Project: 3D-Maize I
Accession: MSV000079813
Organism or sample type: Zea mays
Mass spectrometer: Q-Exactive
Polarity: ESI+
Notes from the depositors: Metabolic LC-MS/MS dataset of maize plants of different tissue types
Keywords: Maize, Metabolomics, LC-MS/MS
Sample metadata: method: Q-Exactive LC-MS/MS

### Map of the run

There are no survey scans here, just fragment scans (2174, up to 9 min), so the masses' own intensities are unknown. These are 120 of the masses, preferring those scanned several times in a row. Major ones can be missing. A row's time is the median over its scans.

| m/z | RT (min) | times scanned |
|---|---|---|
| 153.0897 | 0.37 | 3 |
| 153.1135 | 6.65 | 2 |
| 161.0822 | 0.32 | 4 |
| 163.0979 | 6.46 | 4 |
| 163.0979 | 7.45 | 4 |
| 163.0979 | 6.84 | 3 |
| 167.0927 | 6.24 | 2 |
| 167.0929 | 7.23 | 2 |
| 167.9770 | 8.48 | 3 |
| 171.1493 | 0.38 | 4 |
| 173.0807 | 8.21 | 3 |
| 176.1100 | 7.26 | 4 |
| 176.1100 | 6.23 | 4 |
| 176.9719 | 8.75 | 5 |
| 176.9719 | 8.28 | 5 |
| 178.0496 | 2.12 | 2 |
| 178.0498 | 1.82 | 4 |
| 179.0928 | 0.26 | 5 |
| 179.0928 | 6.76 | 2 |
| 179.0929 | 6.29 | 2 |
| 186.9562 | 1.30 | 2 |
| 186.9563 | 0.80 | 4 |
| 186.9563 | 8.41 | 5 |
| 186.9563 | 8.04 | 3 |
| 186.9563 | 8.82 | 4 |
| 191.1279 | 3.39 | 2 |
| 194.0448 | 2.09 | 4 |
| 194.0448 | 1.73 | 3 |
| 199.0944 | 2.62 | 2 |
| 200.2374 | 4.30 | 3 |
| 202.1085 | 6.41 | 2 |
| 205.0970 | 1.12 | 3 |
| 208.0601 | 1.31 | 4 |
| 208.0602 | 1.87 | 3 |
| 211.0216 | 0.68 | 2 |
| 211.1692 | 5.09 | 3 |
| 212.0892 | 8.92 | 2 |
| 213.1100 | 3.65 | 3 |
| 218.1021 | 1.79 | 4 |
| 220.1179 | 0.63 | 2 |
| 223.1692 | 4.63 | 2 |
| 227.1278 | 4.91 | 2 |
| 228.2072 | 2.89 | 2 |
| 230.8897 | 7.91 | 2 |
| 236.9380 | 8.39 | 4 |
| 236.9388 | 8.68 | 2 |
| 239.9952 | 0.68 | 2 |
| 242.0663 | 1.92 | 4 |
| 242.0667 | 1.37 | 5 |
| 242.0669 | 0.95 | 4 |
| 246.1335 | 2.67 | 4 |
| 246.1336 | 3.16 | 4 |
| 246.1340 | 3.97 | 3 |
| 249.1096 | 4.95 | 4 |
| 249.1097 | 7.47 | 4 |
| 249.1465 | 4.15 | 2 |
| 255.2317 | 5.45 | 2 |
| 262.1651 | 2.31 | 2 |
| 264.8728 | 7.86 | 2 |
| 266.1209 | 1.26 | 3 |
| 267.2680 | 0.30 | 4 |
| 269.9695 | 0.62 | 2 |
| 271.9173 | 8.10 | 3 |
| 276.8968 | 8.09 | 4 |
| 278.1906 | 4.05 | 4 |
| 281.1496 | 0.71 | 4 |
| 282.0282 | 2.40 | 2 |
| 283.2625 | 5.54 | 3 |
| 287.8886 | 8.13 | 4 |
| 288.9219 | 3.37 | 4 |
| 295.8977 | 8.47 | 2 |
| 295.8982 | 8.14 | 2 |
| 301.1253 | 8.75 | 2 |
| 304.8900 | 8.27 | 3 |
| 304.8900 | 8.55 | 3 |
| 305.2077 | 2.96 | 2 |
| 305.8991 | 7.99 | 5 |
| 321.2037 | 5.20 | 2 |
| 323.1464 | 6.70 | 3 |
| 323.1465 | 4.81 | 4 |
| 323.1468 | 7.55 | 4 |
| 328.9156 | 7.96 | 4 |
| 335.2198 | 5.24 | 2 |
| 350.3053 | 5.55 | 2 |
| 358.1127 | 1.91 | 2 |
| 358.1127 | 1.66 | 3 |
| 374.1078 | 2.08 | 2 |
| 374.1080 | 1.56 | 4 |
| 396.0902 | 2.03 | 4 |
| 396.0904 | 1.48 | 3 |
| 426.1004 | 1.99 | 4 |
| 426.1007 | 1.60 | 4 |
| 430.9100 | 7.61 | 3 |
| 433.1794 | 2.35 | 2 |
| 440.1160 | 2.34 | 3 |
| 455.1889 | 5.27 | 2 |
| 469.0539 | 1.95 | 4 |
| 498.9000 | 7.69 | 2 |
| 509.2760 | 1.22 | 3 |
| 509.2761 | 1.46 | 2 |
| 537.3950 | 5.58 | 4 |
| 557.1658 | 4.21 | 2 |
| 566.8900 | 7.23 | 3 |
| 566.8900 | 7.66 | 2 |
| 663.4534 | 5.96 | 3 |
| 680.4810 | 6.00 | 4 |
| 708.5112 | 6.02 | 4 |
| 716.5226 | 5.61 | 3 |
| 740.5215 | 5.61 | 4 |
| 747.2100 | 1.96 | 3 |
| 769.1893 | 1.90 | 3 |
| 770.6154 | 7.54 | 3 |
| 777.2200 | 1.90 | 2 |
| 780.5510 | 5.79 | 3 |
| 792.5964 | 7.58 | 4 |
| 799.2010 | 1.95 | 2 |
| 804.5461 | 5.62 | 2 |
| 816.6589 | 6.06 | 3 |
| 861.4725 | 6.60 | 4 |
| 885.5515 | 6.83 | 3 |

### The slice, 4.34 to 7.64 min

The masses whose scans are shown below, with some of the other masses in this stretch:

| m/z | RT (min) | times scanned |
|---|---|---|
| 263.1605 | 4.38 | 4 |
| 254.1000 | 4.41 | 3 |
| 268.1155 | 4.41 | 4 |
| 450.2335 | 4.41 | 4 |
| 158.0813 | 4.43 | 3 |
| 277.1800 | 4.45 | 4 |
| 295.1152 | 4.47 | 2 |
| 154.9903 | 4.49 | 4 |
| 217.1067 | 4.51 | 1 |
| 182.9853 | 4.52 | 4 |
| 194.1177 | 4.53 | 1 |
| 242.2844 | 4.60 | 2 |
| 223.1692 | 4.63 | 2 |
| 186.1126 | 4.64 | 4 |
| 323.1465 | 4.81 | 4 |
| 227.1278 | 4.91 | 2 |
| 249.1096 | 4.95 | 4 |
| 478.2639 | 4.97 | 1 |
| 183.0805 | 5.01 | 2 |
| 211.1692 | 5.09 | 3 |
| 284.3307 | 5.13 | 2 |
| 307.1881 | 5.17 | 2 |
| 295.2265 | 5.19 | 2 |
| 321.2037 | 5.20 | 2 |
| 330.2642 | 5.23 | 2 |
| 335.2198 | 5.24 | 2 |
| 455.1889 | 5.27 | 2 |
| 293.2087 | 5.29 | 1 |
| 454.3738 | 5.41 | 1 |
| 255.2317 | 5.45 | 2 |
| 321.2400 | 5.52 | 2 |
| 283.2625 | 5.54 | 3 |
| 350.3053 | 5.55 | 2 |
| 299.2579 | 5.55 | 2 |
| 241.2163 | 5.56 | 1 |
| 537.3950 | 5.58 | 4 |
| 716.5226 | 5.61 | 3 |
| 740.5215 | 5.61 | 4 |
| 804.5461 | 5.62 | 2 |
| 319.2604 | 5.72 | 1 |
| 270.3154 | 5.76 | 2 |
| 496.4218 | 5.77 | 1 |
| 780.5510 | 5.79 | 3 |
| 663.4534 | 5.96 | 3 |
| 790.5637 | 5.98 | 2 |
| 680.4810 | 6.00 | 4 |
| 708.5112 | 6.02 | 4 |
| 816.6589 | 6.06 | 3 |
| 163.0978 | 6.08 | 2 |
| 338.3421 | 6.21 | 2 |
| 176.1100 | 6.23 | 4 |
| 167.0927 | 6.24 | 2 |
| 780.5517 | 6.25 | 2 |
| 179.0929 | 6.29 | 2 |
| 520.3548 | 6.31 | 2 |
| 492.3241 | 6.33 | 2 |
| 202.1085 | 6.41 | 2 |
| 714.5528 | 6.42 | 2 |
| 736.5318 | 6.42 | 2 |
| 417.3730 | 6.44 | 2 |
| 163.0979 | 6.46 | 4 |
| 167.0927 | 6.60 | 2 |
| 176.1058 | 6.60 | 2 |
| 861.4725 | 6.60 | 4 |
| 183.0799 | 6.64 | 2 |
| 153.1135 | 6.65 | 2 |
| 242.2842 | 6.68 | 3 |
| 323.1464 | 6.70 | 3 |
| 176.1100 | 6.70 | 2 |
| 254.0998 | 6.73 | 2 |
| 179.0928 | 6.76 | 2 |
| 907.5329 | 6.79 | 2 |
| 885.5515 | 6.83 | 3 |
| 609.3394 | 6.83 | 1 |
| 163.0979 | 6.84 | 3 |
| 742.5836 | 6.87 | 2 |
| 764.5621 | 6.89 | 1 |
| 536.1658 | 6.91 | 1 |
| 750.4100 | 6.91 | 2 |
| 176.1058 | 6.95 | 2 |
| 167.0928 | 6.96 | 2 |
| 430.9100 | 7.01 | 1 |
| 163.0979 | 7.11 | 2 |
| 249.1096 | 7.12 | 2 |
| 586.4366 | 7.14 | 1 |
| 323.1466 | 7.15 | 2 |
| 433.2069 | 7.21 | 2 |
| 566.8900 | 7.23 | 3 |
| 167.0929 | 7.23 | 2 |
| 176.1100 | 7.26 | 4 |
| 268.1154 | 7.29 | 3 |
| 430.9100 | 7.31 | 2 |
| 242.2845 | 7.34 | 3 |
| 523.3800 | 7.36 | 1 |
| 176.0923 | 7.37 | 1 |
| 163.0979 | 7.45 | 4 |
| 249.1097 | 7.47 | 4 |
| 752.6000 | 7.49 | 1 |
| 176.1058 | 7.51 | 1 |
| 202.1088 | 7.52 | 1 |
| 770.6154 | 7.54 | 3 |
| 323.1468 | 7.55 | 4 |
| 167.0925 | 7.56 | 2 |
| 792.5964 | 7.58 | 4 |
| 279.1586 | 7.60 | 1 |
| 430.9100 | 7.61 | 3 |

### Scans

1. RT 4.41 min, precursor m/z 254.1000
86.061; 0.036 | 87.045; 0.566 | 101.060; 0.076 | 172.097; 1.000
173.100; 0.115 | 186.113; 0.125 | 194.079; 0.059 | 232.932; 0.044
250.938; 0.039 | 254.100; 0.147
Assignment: Tentatively 2-[acetyl(2-acetyloxyethyl)amino]ethyl acetate, CC(=O)OCCN(CCOC(C)=O)C(C)=O (C10H17NO5, [M+Na]+).
Peak formulas, by exact mass:
87.045 C4H7O2+
101.060 C5H9O2+
172.097 C8H14NO3+ (C2H3NaO2 lost)
186.113 C9H16NO3+ (CHNaO2 lost)
194.079 C8H13NNaO3+ (C2H4O2 lost)
254.100 precursor
Chance of each structure for C10H17NO5 [M+Na]+:
2-[acetyl(2-acetyloxyethyl)amino]ethyl acetate, CC(=O)OCCN(CCOC(C)=O)C(C)=O, p=0.64
none of these, p=0.36

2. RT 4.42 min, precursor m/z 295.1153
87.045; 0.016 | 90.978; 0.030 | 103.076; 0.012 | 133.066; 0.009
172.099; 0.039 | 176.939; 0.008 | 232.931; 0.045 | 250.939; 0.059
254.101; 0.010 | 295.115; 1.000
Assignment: Ion formula probably C13H20NaO6+. This ion alone may not settle the call.

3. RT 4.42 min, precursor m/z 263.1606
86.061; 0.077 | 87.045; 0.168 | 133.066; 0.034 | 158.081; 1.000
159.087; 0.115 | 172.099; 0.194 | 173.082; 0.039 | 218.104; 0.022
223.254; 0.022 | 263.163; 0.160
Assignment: Ion formula probably C11H23N2O5+. A better scan would help confirm this.
Peak formulas, by exact mass:
87.045 C4H7O2+
158.081 C7H12NO3+
172.099 C11H12N2+•
263.163 precursor

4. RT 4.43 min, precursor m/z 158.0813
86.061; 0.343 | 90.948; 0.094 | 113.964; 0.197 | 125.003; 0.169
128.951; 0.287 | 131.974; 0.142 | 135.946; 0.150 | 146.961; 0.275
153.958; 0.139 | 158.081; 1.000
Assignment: Composition C7H12NO3+; not identified further. This ion alone may not settle the call.

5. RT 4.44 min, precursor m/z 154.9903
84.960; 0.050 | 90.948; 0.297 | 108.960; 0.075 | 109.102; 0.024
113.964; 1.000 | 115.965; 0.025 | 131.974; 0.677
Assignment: Reads as inorganic or metal-containing ion.

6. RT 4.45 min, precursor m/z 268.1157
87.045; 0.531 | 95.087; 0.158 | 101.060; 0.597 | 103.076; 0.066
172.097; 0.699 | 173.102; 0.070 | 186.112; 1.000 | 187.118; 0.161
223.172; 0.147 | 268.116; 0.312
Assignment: C11H19NNaO5+; most likely C11H19NO5 as [M+Na]+. No structure assigned. Likely class: Carboxylic acids and derivatives. This ion alone may not settle the call.
Peak formulas, by exact mass:
101.060 C5H9O2+
103.076 C5H11O2+
172.097 C8H14NO3+ (C3H5NaO2 lost)
186.112 C9H16NO3+ (C2H3NaO2 lost)
268.116 precursor

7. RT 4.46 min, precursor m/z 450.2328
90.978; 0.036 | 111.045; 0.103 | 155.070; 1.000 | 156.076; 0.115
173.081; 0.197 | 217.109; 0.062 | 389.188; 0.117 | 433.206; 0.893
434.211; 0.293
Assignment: [M+NH4]+ of C20H32O10, probably 1,4,7,14,17,20-hexaoxacyclohexacosane-8,13,21,26-tetrone, O=C1CCCCC(=O)OCCOCCOC(=O)CCCCC(=O)OCCOCCO1.

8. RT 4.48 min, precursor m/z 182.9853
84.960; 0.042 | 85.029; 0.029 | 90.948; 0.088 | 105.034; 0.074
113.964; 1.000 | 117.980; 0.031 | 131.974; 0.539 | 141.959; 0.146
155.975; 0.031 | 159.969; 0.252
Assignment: Reads as inorganic or metal-containing ion.

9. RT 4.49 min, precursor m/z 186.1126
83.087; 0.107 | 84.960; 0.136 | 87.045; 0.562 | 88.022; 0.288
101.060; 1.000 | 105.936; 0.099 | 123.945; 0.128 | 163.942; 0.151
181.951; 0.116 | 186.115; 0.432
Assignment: Ion formula probably C9H16NO3+.
Peak formulas, by exact mass:
87.045 C4H7O2+ (C5H9NO lost)
101.060 C5H9O2+ (C4H7NO lost)
186.115 precursor

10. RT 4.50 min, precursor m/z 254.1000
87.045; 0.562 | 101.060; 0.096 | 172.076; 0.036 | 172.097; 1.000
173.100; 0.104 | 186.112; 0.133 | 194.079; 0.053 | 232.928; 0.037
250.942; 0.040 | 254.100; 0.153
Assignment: Tentatively 2-[acetyl(2-acetyloxyethyl)amino]ethyl acetate, CC(=O)OCCN(CCOC(C)=O)C(C)=O (C10H17NO5, [M+Na]+). Likely class: Carboxylic acids and derivatives.
Peak formulas, by exact mass:
87.045 C4H7O2+
101.060 C5H9O2+
172.097 C8H14NO3+ (C2H3NaO2 lost)
186.112 C9H16NO3+ (CHNaO2 lost)
194.079 C8H13NNaO3+ (C2H4O2 lost)
254.100 precursor
Chance of each structure for C10H17NO5 [M+Na]+:
2-[acetyl(2-acetyloxyethyl)amino]ethyl acetate, CC(=O)OCCN(CCOC(C)=O)C(C)=O, p=0.64
none of these, p=0.36

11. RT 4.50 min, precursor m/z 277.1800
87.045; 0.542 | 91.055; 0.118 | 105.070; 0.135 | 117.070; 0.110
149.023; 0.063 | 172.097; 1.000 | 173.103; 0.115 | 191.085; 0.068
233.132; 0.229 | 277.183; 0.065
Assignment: Ion formula probably C17H25O3+. A better scan would help confirm this. Some main peaks are unassigned, so the spectrum may be mixed.

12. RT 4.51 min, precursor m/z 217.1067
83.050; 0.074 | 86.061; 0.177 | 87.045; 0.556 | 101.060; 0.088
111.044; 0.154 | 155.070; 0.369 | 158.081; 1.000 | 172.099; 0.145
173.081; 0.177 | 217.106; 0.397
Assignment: Ion formula probably C9H14N4NaO+. The call may need more than this one scan.
Peak formulas, by exact mass:
83.050 C5H7O+
86.061 C4H8NO+
158.081 C8H11N2Na+•
173.081 C7H10N4Na+ (C2H4O lost)
217.106 precursor
Chance of each structure for C9H14N4O [M+Na]+:
Azimexon, CC(C)(N1CC1C#N)N1CC1C(N)=O, p=0.42
none of these, p=0.58

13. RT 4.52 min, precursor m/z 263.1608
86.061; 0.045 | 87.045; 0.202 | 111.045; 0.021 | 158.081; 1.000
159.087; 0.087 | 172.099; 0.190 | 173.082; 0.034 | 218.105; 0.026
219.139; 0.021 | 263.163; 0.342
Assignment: Ion formula probably C11H23N2O5+.
Peak formulas, by exact mass:
86.061 C4H8NO+
87.045 C4H7O2+
158.081 C7H12NO3+
172.099 C11H12N2+•
263.163 precursor
Chance of each structure:
NCCOCCOCCNC(=O)CCCC(=O)O as [M+H]+, p=0.06
2-(butanoylamino)-5-ethoxy-5-oxopentanoic acid, CCCC(=O)NC(CCC(=O)OCC)C(=O)O as [M+NH4]+, p=0.06
none of these, p=0.88

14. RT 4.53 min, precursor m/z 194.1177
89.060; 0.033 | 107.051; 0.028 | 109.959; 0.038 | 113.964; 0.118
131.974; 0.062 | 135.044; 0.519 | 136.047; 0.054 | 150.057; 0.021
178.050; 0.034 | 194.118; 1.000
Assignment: Ion formula probably C11H16NO2+.
Peak formulas, by exact mass:
135.044 C8H7O2+ (C3H9N lost)
194.118 precursor

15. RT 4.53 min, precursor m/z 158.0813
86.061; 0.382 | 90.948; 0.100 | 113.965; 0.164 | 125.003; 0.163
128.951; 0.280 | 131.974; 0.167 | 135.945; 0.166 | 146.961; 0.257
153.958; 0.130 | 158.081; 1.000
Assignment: Reads as inorganic or metal-containing ion. A better scan would help confirm this.

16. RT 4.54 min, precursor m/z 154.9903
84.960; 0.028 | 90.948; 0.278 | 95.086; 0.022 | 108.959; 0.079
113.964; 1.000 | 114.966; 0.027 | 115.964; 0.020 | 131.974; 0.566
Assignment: Reads as inorganic or metal-containing ion.

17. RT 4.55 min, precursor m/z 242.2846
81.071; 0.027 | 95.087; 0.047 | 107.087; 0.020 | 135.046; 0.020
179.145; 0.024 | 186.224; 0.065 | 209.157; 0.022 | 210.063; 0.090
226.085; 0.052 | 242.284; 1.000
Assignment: Composition C16H36N+; not identified further. A better scan would help confirm this.

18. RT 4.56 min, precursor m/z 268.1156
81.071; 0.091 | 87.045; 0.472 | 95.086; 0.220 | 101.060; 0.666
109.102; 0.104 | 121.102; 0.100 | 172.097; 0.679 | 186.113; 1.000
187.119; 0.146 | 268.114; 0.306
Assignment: Ion formula probably C11H19NNaO5+. This ion alone may not settle the call.
Peak formulas, by exact mass:
81.071 C6H9+
87.045 C4H7O2+
95.086 C7H11+
101.060 C5H9O2+
109.102 C8H13+
121.102 C9H13+
172.097 C8H14NO3+ (C3H5NaO2 lost)
186.113 C9H16NO3+ (C2H3NaO2 lost)
268.114 precursor

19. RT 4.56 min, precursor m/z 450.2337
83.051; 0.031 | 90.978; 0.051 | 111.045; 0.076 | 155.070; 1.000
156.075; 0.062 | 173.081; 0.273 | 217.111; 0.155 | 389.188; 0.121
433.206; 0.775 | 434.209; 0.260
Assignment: Tentatively 1,4,7,14,17,20-hexaoxacyclohexacosane-8,13,21,26-tetrone, O=C1CCCCC(=O)OCCOCCOC(=O)CCCCC(=O)OCCOCCO1 (C20H32O10, [M+NH4]+). A better scan would help confirm this.
Peak formulas, by exact mass:
111.045 C6H7O2+
155.070 C8H11O3+
173.081 C8H13O4+
217.111 C13H15NO2+•
Chance of each structure for C20H32O10 [M+NH4]+:
1,4,7,14,17,20-hexaoxacyclohexacosane-8,13,21,26-tetrone, O=C1CCCCC(=O)OCCOCCOC(=O)CCCCC(=O)OCCOCCO1, p=0.68
none of these, p=0.32

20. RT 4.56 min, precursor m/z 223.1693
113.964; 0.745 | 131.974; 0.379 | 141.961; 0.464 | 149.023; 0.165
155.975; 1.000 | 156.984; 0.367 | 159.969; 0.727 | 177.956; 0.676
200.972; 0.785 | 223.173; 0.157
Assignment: Ion formula probably C14H23O2+. A better scan would help confirm this. Some main peaks are unassigned, so the spectrum may be mixed.

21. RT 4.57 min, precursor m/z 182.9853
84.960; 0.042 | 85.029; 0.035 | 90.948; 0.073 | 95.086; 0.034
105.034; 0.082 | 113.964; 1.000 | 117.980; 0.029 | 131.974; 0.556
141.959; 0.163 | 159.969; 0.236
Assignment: Reads as inorganic or metal-containing ion.

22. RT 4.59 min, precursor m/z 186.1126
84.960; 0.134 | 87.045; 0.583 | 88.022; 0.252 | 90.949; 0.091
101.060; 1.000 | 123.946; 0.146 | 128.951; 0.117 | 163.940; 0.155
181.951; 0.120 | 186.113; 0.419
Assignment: Ion formula probably C9H16NO3+.
Peak formulas, by exact mass:
87.045 C4H7O2+ (C5H9NO lost)
101.060 C5H9O2+ (C4H7NO lost)
186.113 precursor

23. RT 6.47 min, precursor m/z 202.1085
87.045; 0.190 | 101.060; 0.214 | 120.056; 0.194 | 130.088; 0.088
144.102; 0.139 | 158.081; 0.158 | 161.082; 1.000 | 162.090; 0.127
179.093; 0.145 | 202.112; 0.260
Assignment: Composition C10H12N5+; not identified further. A better scan would help confirm this.
Peak formulas, by exact mass:
120.056 C6H6N3+ (C4H6N2 lost)
161.082 C8H9N4+ (C2H3N lost)
202.112 precursor

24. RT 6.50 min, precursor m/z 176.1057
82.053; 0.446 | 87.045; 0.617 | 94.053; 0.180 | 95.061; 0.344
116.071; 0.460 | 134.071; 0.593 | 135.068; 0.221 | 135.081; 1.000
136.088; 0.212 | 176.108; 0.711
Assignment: Ion formula probably C11H14NO+.

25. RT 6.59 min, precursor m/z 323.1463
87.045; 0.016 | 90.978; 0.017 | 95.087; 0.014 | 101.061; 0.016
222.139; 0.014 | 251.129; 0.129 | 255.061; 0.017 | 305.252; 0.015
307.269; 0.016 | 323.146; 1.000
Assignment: Ion formula probably C15H24NaO6+. A better scan would help confirm this.
Peak formulas, by exact mass:
87.045 C4H7O2+
101.061 C5H9O2+
251.129 C14H19O4+
323.146 precursor
Chance of each structure for C15H24O6 [M+Na]+:
2-[2-(2-prop-2-enoyloxypropoxy)propoxy]propyl prop-2-enoate, C=CC(=O)OCC(C)OCC(C)OCC(C)OC(=O)C=C, p=0.11
3-[3-(3-prop-2-enoyloxypropoxy)propoxy]propyl prop-2-enoate, C=CC(=O)OCCCOCCCOCCCOC(=O)C=C, p=0.03
C=CC(=O)OCCOC(=O)CCCCCCCCC(=O)O (in silico), p=0.03
8-oxo-8-(4-prop-2-enoyloxybutoxy)octanoic acid, C=CC(=O)OCCCCOC(=O)CCCCCCC(=O)O, p=0.03
none of these, p=0.80

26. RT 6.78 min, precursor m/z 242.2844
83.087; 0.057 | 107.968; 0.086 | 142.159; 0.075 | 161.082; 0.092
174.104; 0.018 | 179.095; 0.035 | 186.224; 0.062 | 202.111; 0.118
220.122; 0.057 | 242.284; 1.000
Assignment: Ion formula probably C16H36N+.

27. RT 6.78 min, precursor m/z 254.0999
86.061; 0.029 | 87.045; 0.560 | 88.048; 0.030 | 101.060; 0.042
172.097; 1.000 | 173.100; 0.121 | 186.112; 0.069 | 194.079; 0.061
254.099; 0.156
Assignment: Tentatively 2-[acetyl(2-acetyloxyethyl)amino]ethyl acetate, CC(=O)OCCN(CCOC(C)=O)C(C)=O (C10H17NO5, [M+Na]+). Likely class: Carboxylic acids and derivatives.
Peak formulas, by exact mass:
87.045 C4H7O2+
101.060 C5H9O2+
172.097 C8H14NO3+ (C2H3NaO2 lost)
186.112 C9H16NO3+ (CHNaO2 lost)
194.079 C8H13NNaO3+ (C2H4O2 lost)
254.099 precursor
Chance of each structure for C10H17NO5 [M+Na]+:
2-[acetyl(2-acetyloxyethyl)amino]ethyl acetate, CC(=O)OCCN(CCOC(C)=O)C(C)=O, p=0.65
none of these, p=0.35

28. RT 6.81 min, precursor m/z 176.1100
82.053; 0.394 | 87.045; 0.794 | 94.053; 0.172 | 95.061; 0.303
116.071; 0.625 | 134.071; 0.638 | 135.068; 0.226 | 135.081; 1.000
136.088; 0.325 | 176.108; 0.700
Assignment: Ion formula probably C11H14NO+.

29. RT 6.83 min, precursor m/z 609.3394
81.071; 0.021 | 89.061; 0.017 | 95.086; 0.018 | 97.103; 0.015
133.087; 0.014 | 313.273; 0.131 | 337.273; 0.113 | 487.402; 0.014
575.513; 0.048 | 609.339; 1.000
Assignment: Ion formula probably C34H50NaO8+. A better scan would help confirm this.

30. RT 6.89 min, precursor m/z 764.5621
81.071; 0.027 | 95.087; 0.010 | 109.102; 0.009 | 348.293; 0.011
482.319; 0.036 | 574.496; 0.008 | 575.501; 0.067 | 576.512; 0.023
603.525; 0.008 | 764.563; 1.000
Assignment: A weak lead: HexCer 36:2;O3, C42H79NO9, [M+Na]+. A better scan would help confirm this.
Peak formulas, by exact mass:
95.087 C7H11+
109.102 C8H13+
575.501 C35H68NaO4+
603.525 C38H69NO4+•
764.563 precursor

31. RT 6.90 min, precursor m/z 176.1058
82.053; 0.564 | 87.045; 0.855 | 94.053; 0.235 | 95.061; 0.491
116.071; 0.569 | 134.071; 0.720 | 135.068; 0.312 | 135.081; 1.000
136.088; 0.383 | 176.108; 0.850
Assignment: Ion formula probably C11H14NO+.

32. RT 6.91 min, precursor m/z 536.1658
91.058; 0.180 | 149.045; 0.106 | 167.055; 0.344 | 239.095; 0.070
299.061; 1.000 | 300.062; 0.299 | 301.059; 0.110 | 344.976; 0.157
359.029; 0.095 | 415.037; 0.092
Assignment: Reads as siloxane background ion.

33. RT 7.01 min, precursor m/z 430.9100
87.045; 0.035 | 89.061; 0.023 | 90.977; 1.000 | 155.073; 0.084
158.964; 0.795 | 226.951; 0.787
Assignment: Reads as salt cluster ion.

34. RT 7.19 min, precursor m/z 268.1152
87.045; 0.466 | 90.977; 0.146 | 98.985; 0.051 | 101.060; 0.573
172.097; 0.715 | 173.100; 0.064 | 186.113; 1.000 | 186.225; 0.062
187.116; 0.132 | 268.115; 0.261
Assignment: C11H19NNaO5+; most likely C11H19NO5 as [M+Na]+. No structure assigned. This ion alone may not settle the call.
Peak formulas, by exact mass:
87.045 C4H7O2+
101.060 C5H9O2+
172.097 C8H14NO3+ (C3H5NaO2 lost)
186.113 C9H16NO3+ (C2H3NaO2 lost)
268.115 precursor

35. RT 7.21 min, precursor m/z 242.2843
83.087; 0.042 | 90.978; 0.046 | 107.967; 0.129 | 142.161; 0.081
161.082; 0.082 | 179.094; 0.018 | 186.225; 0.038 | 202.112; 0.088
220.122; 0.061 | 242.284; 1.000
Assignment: Ion formula probably C16H36N+.

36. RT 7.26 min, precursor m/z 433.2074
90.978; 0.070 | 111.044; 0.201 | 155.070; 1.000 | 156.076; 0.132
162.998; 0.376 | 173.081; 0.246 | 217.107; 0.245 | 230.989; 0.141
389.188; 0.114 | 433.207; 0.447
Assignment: Tentatively 1,4,7,14,17,20-hexaoxacyclohexacosane-8,13,21,26-tetrone, O=C1CCCCC(=O)OCCOCCOC(=O)CCCCC(=O)OCCOCCO1 (C20H32O10, [M+H]+). A better scan would help confirm this.
Peak formulas, by exact mass:
111.044 C6H7O2+
155.070 C8H11O3+
173.081 C8H13O4+
217.107 C10H17O5+
433.207 precursor
Chance of each structure for C20H32O10 [M+H]+:
1,4,7,14,17,20-hexaoxacyclohexacosane-8,13,21,26-tetrone, O=C1CCCCC(=O)OCCOCCOC(=O)CCCCC(=O)OCCOCCO1, p=0.61
none of these, p=0.39

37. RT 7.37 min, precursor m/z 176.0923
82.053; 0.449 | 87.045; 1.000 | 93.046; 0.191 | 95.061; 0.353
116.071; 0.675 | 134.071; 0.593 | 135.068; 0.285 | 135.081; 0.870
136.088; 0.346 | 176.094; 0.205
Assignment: C7H14NO4+; most likely C7H13NO4 as [M+H]+. No structure assigned. Some main peaks are unassigned, so the spectrum may be mixed.

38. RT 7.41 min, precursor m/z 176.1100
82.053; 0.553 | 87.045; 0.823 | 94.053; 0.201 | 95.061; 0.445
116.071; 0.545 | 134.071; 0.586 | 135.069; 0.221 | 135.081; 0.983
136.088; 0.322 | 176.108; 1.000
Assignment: Ion formula probably C11H14NO+.

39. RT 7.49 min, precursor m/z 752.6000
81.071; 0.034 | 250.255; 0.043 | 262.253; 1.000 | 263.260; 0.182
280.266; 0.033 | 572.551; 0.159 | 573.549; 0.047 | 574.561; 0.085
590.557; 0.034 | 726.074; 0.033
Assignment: C44H82NO8+; most likely C44H81NO8 as [M+H]+. No structure assigned.
Peak formulas, by exact mass:
262.253 C18H32N+

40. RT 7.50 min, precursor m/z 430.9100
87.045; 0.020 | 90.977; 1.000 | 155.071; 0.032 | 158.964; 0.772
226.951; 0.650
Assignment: Reads as salt cluster ion.

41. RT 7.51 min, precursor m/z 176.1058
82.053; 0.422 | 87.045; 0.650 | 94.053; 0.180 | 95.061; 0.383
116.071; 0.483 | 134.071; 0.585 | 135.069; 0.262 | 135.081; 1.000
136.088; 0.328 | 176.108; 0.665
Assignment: By mass alone: 135.081 C9H11O+, 134.071 C7H8N3+.

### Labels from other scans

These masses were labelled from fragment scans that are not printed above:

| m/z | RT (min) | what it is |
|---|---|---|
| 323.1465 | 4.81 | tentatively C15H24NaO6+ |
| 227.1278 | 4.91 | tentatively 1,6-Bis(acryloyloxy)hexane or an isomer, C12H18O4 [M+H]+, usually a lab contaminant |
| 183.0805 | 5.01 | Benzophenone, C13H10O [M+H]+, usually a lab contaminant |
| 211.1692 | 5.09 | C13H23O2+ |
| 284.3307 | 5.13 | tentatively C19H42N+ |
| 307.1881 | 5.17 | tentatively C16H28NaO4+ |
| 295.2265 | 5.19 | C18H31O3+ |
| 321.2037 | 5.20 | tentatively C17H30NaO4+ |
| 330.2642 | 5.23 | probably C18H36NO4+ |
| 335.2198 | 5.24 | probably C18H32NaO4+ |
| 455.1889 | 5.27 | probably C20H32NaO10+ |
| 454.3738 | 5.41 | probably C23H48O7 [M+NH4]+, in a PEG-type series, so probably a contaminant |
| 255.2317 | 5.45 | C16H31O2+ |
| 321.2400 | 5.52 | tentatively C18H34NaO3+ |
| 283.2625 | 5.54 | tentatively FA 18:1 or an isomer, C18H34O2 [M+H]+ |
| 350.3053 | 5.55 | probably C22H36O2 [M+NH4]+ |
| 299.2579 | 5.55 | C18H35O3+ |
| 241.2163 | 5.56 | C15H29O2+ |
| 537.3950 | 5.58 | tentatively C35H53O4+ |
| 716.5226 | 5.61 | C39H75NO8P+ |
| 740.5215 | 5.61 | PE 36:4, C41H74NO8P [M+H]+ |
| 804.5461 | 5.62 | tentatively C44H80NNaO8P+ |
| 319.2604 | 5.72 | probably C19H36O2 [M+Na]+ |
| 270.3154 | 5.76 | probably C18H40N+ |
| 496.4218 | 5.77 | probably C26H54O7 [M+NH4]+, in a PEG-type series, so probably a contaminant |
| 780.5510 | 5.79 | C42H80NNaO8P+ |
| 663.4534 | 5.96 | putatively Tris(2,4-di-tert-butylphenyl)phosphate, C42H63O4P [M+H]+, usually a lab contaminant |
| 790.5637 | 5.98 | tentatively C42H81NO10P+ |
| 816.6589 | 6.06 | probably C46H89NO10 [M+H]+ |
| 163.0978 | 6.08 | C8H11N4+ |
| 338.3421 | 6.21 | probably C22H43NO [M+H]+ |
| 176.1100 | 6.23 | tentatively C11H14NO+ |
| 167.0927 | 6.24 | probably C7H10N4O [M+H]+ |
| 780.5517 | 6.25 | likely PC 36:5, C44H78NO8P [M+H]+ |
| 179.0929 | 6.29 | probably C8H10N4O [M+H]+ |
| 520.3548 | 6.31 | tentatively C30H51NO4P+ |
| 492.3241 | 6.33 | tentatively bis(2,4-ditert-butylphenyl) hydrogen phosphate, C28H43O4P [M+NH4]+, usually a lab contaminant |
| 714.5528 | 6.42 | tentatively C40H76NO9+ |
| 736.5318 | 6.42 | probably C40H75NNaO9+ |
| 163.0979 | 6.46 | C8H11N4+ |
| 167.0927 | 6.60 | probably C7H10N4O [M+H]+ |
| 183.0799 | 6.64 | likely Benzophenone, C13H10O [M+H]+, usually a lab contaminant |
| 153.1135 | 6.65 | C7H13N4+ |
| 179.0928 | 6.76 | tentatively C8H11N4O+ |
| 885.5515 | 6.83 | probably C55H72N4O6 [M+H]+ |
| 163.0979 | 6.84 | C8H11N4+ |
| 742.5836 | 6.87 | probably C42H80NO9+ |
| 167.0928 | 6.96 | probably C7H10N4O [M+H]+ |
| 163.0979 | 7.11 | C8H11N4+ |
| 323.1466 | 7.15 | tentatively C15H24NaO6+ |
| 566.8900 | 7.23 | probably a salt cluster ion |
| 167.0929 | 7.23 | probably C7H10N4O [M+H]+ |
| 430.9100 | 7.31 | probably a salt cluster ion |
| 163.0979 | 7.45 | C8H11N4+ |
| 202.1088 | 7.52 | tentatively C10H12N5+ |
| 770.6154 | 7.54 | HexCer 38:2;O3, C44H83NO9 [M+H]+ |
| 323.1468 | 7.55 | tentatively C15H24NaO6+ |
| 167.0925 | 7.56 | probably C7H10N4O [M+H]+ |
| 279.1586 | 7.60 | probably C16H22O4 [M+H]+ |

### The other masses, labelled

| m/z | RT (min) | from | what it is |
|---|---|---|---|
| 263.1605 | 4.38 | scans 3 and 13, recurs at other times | tentatively C11H23N2O5+ (perhaps background, or a peak's tail) |
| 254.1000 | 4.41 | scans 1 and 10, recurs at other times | tentatively 2-[acetyl(2-acetyloxyethyl)amino]ethyl acetate, C10H17NO5 [M+Na]+, usually a lab contaminant (perhaps background, or a peak's tail) |
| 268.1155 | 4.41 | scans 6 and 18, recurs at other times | probably C11H19NO5 [M+Na]+ (perhaps background, or a peak's tail) |
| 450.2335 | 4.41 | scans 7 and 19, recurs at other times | likely 1,4,7,14,17,20-hexaoxacyclohexacosane-8,13,21,26-tetrone, C20H32O10 [M+NH4]+, usually a lab contaminant (perhaps background, or a peak's tail) |
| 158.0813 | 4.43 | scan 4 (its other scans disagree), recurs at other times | probably C7H12NO3+ (perhaps background, or a peak's tail) |
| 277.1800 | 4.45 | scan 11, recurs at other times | tentatively C17H25O3+ (the spectrum may be mixed) (perhaps background, or a peak's tail) |
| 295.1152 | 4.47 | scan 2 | tentatively C13H20NaO6+ |
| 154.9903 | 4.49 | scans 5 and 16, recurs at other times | probably an inorganic or metal-containing ion (perhaps background, or a peak's tail) |
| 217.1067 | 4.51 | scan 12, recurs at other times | tentatively C9H14N4NaO+ (perhaps background, or a peak's tail) |
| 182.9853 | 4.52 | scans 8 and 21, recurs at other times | probably an inorganic or metal-containing ion (perhaps background, or a peak's tail) |
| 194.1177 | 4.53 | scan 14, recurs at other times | tentatively C11H16NO2+ (perhaps background, or a peak's tail) |
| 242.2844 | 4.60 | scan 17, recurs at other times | probably C16H36N+ (perhaps background, or a peak's tail) |
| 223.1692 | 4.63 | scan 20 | tentatively C14H23O2+ (the spectrum may be mixed) |
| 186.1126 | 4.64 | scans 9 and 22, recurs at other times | tentatively C9H16NO3+ (perhaps background, or a peak's tail) |
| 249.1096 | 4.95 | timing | probably [M+Na]+ of the molecule that gives 227.1278 (tentatively 1,6-Bis(acryloyloxy)hexane or an isomer), usually a lab contaminant |
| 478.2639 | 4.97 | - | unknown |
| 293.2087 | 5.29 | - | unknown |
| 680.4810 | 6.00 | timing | probably [M+NH4]+ of the molecule that gives 663.4534 (putatively Tris(2,4-di-tert-butylphenyl)phosphate), usually a lab contaminant |
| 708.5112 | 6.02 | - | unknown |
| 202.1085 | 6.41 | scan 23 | probably C10H12N5+ |
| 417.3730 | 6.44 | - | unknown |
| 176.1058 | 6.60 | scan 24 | tentatively C11H14NO+ |
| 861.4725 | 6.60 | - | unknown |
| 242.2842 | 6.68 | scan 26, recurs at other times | tentatively C16H36N+ (perhaps background, or a peak's tail) |
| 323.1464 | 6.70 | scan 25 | tentatively C15H24NaO6+ |
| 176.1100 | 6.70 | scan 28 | tentatively C11H14NO+ |
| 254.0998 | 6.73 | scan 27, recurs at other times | tentatively 2-[acetyl(2-acetyloxyethyl)amino]ethyl acetate, C10H17NO5 [M+Na]+, usually a lab contaminant (perhaps background, or a peak's tail) |
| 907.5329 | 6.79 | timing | probably [M+Na]+ of the molecule that gives 885.5515 (C55H72N4O6) |
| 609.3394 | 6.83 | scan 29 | tentatively C34H50NaO8+ |
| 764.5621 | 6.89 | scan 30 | tentatively HexCer 36:2;O3, C42H79NO9 [M+Na]+ |
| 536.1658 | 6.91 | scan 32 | probably a siloxane background ion |
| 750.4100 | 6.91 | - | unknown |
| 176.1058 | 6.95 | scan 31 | tentatively C11H14NO+ |
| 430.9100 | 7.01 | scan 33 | probably a salt cluster ion |
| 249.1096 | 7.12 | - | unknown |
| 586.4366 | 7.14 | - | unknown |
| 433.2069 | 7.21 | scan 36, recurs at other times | tentatively 1,4,7,14,17,20-hexaoxacyclohexacosane-8,13,21,26-tetrone, C20H32O10 [M+H]+, usually a lab contaminant (perhaps background, or a peak's tail) |
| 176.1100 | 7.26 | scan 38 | tentatively C11H14NO+ |
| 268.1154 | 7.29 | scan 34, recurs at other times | probably C11H19NO5 [M+Na]+ (perhaps background, or a peak's tail) |
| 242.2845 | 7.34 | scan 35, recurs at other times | tentatively C16H36N+ (perhaps background, or a peak's tail) |
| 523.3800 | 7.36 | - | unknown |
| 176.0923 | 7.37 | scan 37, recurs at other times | probably C7H13NO4 [M+H]+ (the spectrum may be mixed) (perhaps background, or a peak's tail) |
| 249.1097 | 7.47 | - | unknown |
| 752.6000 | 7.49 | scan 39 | probably C44H81NO8 [M+H]+ |
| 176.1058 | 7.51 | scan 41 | unknown |
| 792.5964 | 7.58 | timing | probably [M+Na]+ of the molecule that gives 770.6154 (HexCer 38:2;O3) |
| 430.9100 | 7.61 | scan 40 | probably a salt cluster ion |

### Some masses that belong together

- At 4.91 min, 2 masses probably come from one molecule, tentatively 1,6-Bis(acryloyloxy)hexane or an isomer (C12H18O4), usually a lab contaminant: 227.1278 [M+H]+ and 249.1096 [M+Na]+.
- At 5.96 min, 2 masses probably come from one molecule, putatively Tris(2,4-di-tert-butylphenyl)phosphate (C42H63O4P), usually a lab contaminant: 663.4534 [M+H]+ and 680.4810 [M+NH4]+.
- At 6.83 min, 2 masses probably come from one molecule, C55H72N4O6: 885.5515 [M+H]+ and 907.5329 [M+Na]+.
- At 7.54 min, 2 masses probably come from one molecule, HexCer 38:2;O3 (C44H83NO9): 770.6154 [M+H]+ and 792.5964 [M+Na]+.